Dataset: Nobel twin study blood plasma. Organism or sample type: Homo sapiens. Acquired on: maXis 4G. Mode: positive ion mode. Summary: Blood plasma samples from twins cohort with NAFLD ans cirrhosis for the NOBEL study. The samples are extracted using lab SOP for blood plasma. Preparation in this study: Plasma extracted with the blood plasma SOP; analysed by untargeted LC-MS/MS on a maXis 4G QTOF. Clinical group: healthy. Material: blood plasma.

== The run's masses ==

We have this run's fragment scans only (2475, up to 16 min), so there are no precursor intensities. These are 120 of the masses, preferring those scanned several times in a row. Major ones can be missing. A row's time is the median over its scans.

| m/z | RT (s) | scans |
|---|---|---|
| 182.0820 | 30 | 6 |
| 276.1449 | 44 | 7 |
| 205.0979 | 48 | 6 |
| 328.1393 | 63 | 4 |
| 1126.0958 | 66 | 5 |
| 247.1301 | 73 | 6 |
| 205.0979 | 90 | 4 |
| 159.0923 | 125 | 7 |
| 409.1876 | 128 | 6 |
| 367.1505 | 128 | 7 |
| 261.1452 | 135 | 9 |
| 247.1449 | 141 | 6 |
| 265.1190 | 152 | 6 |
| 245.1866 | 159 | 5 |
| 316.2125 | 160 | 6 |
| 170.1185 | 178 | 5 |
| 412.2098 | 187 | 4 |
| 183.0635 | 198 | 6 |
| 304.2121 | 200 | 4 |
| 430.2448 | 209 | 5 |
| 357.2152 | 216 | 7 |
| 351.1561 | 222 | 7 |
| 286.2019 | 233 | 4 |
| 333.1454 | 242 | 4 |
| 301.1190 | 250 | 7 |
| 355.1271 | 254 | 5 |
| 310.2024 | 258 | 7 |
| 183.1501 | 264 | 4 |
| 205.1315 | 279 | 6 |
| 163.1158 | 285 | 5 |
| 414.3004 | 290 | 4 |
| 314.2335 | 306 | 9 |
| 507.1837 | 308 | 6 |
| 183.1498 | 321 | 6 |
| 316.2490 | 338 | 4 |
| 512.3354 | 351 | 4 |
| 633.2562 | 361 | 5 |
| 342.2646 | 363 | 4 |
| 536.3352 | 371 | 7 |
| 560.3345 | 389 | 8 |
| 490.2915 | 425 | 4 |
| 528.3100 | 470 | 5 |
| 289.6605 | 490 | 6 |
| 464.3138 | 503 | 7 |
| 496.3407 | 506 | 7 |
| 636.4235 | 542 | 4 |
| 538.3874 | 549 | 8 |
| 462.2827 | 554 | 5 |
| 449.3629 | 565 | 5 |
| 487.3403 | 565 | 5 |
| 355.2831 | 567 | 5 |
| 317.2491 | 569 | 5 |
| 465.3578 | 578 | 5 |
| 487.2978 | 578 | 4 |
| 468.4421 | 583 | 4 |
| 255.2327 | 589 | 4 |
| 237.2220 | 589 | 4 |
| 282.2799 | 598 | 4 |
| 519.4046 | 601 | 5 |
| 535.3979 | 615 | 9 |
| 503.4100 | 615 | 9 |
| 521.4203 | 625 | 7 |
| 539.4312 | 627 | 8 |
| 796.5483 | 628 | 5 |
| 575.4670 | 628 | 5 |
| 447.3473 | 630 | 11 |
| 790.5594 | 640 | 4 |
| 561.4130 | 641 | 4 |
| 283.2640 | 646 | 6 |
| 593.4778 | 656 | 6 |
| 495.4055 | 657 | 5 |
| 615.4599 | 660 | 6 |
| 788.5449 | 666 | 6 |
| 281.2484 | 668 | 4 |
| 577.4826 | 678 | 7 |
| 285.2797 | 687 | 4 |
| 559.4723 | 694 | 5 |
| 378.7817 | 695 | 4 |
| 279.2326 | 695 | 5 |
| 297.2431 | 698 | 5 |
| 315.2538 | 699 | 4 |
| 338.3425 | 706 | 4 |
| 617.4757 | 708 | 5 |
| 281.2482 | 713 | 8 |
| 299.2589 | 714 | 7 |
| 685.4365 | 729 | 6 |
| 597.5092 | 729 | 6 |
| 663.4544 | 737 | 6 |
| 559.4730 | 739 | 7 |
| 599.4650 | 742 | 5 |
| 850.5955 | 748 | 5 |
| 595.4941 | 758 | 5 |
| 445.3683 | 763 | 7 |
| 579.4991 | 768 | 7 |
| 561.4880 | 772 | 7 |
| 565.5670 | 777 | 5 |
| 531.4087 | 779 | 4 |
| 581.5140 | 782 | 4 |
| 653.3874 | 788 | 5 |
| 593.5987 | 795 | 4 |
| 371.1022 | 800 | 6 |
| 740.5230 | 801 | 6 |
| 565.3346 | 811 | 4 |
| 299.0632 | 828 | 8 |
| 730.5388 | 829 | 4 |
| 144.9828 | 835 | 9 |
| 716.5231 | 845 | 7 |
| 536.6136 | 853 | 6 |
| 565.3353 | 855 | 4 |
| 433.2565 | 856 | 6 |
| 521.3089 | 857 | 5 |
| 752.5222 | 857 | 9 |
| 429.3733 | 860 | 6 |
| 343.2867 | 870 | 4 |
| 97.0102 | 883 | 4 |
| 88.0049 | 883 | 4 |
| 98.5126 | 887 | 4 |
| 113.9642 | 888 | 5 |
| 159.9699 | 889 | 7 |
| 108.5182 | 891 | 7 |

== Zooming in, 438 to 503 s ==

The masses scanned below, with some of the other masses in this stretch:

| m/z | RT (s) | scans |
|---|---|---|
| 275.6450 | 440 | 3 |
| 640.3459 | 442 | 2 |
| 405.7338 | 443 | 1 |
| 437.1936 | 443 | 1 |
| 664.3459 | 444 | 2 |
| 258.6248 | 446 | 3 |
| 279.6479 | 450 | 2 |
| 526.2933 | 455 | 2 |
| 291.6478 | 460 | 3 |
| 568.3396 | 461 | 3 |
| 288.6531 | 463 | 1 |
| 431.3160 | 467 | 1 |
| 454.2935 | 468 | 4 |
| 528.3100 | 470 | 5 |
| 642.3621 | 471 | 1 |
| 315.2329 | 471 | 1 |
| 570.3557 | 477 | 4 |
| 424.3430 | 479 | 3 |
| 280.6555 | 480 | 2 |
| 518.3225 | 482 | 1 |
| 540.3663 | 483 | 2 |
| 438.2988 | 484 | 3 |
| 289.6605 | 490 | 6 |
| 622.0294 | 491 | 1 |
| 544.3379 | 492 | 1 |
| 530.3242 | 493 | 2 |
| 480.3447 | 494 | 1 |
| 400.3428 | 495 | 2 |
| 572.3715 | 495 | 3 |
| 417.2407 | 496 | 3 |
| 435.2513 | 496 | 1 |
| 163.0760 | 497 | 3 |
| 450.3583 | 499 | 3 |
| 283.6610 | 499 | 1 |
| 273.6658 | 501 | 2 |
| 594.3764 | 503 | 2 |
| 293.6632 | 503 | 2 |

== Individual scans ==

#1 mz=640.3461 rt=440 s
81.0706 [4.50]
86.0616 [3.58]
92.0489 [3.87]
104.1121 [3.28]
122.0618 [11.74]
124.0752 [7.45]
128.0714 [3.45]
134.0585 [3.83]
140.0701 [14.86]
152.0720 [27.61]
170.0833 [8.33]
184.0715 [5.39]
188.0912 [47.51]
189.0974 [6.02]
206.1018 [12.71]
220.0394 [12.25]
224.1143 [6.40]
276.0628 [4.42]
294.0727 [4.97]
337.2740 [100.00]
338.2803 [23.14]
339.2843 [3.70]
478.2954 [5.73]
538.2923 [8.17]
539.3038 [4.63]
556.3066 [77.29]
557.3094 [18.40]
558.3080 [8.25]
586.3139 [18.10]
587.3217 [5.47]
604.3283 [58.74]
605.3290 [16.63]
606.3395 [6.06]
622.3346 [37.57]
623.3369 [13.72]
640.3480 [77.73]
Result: [M+H]+ of C29H54NO12P; a weak lead is CCCCCC=CCC=CCCCCCCCC(=O)OCC(O)COP(=O)(O)OCCNCC1(O)OCC(O)C(O)C1O or something close to it.
Peak formulas, by exact mass: 640.3480: C29H55NO12P+ precursor; 622.3346: C29H53NO11P+; 604.3283: C29H51NO10P+; 587.3217: C26H52O12P+; 558.3080: C24H49NO11P+; 556.3066: C28H47NO8P+; 478.2954: C23H45NO7P+; 337.2740: C21H37O3+; 276.0628: C10H15NO6P+; 224.1143: C8H18NO6+; 152.0720: C8H10NO2+; 81.0706: C6H9+
Chance of each structure for C29H54NO12P [M+H]+: CCCCCC=CCC=CCCCCCCCC(=O)OCC(O)COP(=O)(O)OCCNCC1(O)OCC(O)C(O)C1O (0.34); CCCCCC=CCC=CCCCCCCCC(=O)OC(CO)COP(=O)(O)OCCNCC1(O)OCC(O)C(O)C1O (0.27); Hexosyl LPE 18:2, CCCCCC=CCC=CCCCCCCCC(=O)OC(CO)COP(=O)(O)OCCNC1OC(CO)C(O)C(O)C1O (0.06); not listed (0.33)

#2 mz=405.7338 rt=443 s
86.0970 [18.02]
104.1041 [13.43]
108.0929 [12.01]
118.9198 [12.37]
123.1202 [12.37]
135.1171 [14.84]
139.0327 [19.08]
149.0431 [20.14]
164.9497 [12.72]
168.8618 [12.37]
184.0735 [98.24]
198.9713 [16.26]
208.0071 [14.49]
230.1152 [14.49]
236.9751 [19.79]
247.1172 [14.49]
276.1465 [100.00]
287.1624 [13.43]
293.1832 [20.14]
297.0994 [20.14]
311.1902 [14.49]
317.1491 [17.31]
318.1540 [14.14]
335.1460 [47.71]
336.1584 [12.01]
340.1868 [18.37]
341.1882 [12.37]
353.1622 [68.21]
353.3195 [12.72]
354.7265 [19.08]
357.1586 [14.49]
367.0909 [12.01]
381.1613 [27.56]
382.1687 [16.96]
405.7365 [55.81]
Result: Low-mass fragments fit 135.1171 C10H15+, 86.0970 C5H12N+. No confident formula. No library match.

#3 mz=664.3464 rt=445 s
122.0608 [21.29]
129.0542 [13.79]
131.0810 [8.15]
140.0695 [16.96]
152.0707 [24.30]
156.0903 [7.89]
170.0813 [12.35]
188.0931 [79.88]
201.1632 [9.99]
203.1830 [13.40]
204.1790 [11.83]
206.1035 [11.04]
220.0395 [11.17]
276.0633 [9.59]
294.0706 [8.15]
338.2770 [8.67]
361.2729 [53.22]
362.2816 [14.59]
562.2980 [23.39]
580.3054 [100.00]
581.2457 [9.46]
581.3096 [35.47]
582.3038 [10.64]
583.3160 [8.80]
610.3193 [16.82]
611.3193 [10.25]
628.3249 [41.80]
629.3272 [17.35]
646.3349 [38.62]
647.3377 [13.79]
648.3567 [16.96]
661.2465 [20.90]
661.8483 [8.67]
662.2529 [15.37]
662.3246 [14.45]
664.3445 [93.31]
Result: Likely formula C31H54NO12P ([M+H]+, ion C31H55NO12P+).
Peak formulas, by exact mass: 664.3445: C31H55NO12P+ precursor; 646.3349: C31H53NO11P+; 628.3249: C31H51NO10P+; 611.3193: C28H52O12P+; 610.3193: C31H49NO9P+; 582.3038: C26H49NO11P+; 580.3054: C30H47NO8P+; 362.2816: C19H41NO3P+; 276.0633: C10H15NO6P+; 206.1035: C8H16NO5+; 188.0931: C8H14NO4+; 170.0813: C8H12NO3+; 152.0707: C8H10NO2+; 122.0608: C7H8NO+
Chance of each structure for C31H54NO12P [M+H]+: CCCCCC=CCC=CCC=CCC=CCCCC(=O)OC(CO)COP(=O)(O)OCCNCC1(O)OCC(O)C(O)C1O (in silico) (0.08); CCCCCC=CCC=CCC=CCC=CCCCC(=O)OCC(O)COP(=O)(O)OCCNCC1(O)OCC(O)C(O)C1O (in silico) (0.06); not listed (0.86)

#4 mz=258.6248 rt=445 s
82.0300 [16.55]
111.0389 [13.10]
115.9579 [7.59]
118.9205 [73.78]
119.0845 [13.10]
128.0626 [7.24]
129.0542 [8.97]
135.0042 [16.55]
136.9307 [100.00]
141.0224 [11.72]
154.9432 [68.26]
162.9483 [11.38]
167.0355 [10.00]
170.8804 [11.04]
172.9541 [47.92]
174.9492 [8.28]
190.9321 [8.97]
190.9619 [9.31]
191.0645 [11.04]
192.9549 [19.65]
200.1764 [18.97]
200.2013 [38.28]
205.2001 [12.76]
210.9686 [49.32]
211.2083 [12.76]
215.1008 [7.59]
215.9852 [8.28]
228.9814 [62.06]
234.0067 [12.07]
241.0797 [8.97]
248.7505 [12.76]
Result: Reads as inorganic or metal-containing ion.

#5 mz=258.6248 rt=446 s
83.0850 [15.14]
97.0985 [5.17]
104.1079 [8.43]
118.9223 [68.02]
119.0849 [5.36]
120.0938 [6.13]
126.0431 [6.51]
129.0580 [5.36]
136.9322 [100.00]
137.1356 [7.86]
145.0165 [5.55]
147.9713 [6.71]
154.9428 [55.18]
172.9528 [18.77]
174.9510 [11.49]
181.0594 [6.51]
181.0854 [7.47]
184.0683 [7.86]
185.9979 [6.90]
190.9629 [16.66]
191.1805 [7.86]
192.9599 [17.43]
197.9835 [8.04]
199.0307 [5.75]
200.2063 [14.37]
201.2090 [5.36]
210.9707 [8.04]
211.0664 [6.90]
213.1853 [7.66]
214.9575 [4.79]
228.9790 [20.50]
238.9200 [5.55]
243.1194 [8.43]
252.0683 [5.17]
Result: Reads as inorganic or metal-containing ion.

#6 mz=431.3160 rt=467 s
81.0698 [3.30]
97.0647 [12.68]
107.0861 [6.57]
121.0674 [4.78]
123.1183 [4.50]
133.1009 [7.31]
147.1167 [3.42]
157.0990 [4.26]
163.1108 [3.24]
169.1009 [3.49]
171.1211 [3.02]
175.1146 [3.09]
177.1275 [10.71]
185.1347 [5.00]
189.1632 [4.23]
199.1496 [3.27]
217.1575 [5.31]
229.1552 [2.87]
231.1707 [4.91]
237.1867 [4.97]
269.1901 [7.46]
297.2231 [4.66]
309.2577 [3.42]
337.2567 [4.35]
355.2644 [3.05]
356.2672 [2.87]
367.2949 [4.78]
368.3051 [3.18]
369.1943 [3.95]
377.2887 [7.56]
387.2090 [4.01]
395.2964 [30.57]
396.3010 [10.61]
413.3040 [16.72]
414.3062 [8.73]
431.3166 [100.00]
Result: The ion is C27H43O4+.
Peak formulas, by exact mass: 431.3166: C27H43O4+ precursor; 395.2964: C27H39O2+; 355.2644: C24H35O2+; 309.2577: C23H33+; 297.2231: C21H29O+; 269.1901: C19H25O+; 237.1867: C15H25O2+; 199.1496: C15H19+; 177.1275: C12H17O+; 147.1167: C11H15+; 133.1009: C10H13+; 123.1183: C9H15+; 107.0861: C8H11+; 97.0647: C6H9O+; 81.0698: C6H9+

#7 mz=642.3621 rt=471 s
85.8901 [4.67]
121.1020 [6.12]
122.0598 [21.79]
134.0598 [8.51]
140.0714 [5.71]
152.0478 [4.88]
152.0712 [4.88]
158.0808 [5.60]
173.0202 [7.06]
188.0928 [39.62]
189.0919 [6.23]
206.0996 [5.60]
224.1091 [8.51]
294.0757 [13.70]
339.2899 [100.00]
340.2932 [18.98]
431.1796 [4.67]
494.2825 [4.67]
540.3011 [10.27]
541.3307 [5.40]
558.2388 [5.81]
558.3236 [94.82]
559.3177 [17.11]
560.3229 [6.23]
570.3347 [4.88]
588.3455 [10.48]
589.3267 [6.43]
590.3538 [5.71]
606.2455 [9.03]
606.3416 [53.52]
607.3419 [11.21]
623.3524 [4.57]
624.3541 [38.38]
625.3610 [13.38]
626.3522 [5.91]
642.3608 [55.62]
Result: Mass differences fit H2O to 624.3541, 2 H2O to 606.3416. Low-mass fragments fit 121.1020 C9H13+. No confident formula. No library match.

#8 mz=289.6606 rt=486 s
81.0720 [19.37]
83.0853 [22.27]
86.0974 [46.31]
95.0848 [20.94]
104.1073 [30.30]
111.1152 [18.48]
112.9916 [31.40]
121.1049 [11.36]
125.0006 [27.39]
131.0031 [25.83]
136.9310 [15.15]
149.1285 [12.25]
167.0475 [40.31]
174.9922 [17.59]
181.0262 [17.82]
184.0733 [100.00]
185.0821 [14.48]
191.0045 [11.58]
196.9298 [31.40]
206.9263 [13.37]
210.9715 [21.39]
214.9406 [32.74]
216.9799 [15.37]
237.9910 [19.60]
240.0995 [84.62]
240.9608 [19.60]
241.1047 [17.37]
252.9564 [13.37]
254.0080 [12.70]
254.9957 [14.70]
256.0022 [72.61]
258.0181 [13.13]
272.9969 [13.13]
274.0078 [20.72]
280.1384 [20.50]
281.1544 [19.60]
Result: Low-mass fragments fit 86.0974 C5H12N+, 83.0853 C6H11+. No confident formula. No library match.

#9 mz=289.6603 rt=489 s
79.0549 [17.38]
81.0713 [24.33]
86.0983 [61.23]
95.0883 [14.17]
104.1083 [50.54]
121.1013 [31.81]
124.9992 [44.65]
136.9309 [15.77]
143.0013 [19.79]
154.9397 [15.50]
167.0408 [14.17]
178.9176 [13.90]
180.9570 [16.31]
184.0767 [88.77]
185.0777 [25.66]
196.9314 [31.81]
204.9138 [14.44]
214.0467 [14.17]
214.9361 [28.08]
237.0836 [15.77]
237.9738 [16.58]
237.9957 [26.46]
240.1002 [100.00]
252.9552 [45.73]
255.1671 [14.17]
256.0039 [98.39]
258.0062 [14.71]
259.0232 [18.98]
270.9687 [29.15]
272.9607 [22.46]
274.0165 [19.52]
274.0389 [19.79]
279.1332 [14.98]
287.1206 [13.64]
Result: Low-mass fragments fit 79.0549 C6H7+. No confident formula. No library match.

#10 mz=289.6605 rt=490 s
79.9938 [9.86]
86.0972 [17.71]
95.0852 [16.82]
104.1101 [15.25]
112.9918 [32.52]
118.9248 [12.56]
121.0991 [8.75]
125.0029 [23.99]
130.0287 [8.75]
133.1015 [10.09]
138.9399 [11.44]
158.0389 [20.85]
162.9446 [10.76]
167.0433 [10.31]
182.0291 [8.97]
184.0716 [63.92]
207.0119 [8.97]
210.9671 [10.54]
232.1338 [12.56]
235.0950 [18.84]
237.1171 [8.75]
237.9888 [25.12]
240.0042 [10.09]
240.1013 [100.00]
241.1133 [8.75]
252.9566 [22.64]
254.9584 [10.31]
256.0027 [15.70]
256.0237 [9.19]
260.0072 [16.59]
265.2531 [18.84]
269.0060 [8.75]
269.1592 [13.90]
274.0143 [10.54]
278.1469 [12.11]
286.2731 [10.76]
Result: Low-mass fragments fit 86.0972 C5H12N+. No confident formula. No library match.

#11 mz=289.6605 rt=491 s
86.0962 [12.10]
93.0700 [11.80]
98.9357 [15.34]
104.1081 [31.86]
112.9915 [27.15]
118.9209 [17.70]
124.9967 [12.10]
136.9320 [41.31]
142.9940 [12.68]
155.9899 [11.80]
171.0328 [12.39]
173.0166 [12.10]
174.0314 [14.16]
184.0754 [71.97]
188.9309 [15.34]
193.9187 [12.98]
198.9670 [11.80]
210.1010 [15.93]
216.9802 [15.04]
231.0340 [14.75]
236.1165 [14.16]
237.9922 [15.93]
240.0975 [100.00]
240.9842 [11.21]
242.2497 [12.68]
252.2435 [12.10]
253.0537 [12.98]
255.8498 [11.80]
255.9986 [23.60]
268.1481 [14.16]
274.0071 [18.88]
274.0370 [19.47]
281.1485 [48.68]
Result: Low-mass fragments fit 86.0962 C5H12N+. No confident formula. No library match.

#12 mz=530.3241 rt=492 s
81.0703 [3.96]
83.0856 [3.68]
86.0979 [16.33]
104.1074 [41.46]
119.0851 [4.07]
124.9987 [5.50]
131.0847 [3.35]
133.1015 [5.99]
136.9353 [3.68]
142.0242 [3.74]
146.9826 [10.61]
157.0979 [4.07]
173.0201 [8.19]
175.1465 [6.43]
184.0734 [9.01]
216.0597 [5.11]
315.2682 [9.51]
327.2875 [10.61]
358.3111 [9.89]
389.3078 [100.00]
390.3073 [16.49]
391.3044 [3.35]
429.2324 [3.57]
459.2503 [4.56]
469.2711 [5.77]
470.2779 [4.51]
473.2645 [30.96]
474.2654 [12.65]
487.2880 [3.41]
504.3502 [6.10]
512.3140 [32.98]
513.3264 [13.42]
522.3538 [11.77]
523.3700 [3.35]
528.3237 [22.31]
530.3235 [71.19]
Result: The ion is C27H49NO7P+. A better scan would help confirm this.
Peak formulas, by exact mass: 530.3235: C27H49NO7P+ precursor; 513.3264: C27H48NO6P+•; 512.3140: C27H47NO6P+; 469.2711: C25H42O6P+; 459.2503: C23H40O7P+; 389.3078: C25H41O3+; 358.3111: C24H40NO+; 315.2682: C22H35O+; 184.0734: C5H15NO4P+; 133.1015: C10H13+; 119.0851: C9H11+; 104.1074: C5H14NO+

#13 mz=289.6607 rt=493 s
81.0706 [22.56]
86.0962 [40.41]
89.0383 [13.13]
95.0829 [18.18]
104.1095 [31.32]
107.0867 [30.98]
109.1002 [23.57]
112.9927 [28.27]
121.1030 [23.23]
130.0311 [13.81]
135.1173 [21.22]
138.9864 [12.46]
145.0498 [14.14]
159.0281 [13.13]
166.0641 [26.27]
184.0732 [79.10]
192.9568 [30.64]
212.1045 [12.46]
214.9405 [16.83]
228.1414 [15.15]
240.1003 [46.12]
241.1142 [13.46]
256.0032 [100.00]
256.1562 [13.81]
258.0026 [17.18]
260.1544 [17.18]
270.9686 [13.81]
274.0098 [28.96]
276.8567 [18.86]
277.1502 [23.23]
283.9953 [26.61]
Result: Low-mass fragments fit 89.0383 C7H5+, 86.0962 C5H12N+, 81.0706 C6H9+. No confident formula. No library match.

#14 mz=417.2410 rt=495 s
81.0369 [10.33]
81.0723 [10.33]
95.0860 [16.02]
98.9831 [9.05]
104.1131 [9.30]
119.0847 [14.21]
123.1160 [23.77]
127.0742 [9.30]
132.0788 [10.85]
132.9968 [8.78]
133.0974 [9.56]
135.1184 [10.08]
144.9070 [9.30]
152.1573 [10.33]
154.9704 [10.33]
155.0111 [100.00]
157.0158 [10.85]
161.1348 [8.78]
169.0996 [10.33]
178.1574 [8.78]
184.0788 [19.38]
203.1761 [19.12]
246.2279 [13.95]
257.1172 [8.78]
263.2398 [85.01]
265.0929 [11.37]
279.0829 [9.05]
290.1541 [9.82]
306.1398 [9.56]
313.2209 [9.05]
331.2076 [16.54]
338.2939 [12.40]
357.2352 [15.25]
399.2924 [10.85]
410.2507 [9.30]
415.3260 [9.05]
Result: Best ion formula, uncertain: C21H38O6P+.
Peak formulas, by exact mass: 263.2398: C18H31O+; 257.1172: C9H22O6P+; 169.0996: C6H18O3P+; 155.0111: C3H8O5P+; 135.1184: C10H15+; 95.0860: C7H11+

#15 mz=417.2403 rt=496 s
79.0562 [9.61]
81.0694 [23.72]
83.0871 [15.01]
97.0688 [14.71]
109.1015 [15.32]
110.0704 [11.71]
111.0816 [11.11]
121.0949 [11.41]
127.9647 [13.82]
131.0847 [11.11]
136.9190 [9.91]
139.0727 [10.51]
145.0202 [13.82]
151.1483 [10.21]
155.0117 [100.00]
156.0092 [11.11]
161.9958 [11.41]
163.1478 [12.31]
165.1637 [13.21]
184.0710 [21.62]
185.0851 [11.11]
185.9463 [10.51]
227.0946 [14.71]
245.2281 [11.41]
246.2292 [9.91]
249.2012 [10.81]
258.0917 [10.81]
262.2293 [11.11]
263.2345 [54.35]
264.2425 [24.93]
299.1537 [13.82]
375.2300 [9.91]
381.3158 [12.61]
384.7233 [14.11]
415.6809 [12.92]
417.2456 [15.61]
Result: Best ion formula, uncertain: C21H38O6P+.

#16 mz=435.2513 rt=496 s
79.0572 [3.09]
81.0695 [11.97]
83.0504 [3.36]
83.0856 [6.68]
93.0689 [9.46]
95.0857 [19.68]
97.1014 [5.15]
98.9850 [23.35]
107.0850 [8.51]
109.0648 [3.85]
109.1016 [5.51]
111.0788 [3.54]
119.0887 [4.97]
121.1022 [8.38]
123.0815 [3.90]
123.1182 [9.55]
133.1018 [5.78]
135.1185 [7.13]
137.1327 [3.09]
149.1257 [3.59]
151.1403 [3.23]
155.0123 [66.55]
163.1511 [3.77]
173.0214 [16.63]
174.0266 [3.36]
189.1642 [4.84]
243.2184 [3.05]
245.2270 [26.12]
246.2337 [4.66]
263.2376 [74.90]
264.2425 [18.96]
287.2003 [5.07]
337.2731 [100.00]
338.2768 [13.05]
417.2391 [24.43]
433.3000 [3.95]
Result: The ion is C21H40O7P+.

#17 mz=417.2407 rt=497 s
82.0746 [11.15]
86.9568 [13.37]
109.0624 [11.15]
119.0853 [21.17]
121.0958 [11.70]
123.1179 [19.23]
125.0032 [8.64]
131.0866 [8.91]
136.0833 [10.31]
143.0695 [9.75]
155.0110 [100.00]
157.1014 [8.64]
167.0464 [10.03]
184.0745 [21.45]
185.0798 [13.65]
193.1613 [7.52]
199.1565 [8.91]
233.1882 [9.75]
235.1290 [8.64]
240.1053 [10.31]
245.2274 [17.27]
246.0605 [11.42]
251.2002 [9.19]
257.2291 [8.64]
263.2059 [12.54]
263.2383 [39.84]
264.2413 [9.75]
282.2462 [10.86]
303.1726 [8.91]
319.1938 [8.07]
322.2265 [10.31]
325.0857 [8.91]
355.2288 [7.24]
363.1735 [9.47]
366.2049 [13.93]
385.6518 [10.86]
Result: Tentatively the lipid LPA 18:2 (C21H39O7P, [M+H-H2O]+).
Peak formulas, by exact mass: 303.1726: C15H28O4P+; 263.2383: C18H31O+; 257.2291: C19H29+; 245.2274: C18H29+; 157.1014: C12H13+; 155.0110: C3H8O5P+; 131.0866: C10H11+; 123.1179: C9H15+; 119.0853: C9H11+

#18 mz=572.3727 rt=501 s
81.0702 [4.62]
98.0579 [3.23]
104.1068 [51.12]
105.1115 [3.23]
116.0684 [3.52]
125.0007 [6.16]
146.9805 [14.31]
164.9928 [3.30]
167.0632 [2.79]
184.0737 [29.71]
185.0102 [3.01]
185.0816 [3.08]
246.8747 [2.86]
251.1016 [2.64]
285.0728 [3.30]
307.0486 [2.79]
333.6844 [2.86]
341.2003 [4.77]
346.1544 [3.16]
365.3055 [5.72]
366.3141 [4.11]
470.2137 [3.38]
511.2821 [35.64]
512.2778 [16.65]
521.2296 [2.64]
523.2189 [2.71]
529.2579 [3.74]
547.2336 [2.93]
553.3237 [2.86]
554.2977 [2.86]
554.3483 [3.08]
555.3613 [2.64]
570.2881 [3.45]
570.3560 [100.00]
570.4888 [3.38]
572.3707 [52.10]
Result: The ion is C30H55NO7P+.

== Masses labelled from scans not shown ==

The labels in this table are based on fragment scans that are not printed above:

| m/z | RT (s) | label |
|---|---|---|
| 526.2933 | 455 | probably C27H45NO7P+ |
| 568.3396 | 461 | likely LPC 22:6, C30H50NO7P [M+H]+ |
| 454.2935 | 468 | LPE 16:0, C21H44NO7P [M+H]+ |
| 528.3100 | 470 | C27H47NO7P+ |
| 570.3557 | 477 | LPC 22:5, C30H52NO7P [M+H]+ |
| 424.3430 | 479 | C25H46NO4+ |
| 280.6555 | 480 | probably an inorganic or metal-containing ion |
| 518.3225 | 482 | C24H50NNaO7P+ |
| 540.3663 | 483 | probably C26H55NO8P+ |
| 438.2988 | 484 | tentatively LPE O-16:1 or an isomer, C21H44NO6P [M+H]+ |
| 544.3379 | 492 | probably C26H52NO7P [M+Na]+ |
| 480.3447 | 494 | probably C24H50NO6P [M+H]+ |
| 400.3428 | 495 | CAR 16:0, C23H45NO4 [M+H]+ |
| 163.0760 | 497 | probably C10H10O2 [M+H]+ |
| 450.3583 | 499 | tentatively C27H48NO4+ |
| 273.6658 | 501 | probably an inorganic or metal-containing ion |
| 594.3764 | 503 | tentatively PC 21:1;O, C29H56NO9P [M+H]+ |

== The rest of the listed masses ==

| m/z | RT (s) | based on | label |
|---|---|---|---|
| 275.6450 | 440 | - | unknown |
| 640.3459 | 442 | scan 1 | tentatively CCCCCC=CCC=CCCCCCCCC(=O)OCC(O)COP(=O)(O)OCCNCC1(O)OCC(O)C(O)C1O or an isomer, C29H54NO12P [M+H]+ |
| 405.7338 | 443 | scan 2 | unknown |
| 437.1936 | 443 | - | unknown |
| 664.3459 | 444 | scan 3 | probably C31H54NO12P [M+H]+ |
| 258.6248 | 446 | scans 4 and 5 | probably an inorganic or metal-containing ion |
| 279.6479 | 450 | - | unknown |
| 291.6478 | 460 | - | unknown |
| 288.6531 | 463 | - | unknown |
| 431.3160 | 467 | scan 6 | C27H43O4+ |
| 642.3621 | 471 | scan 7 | unknown |
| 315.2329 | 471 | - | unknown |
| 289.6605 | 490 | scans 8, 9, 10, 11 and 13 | unknown |
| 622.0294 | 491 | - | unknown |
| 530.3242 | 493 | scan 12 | probably C27H49NO7P+ |
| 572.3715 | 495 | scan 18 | probably C30H55NO7P+ |
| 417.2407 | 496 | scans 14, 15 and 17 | tentatively LPA 18:2, C21H39O7P [M+H-H2O]+ |
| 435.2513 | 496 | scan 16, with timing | probably [M+H]+ of the molecule that gives 417.2407 (tentatively LPA 18:2) |
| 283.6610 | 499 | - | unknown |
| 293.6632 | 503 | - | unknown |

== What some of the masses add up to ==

- At 496 s, 2 masses probably come from one molecule, tentatively LPA 18:2 (C21H39O7P): 417.2407 [M+H-H2O]+ and 435.2513 [M+H]+.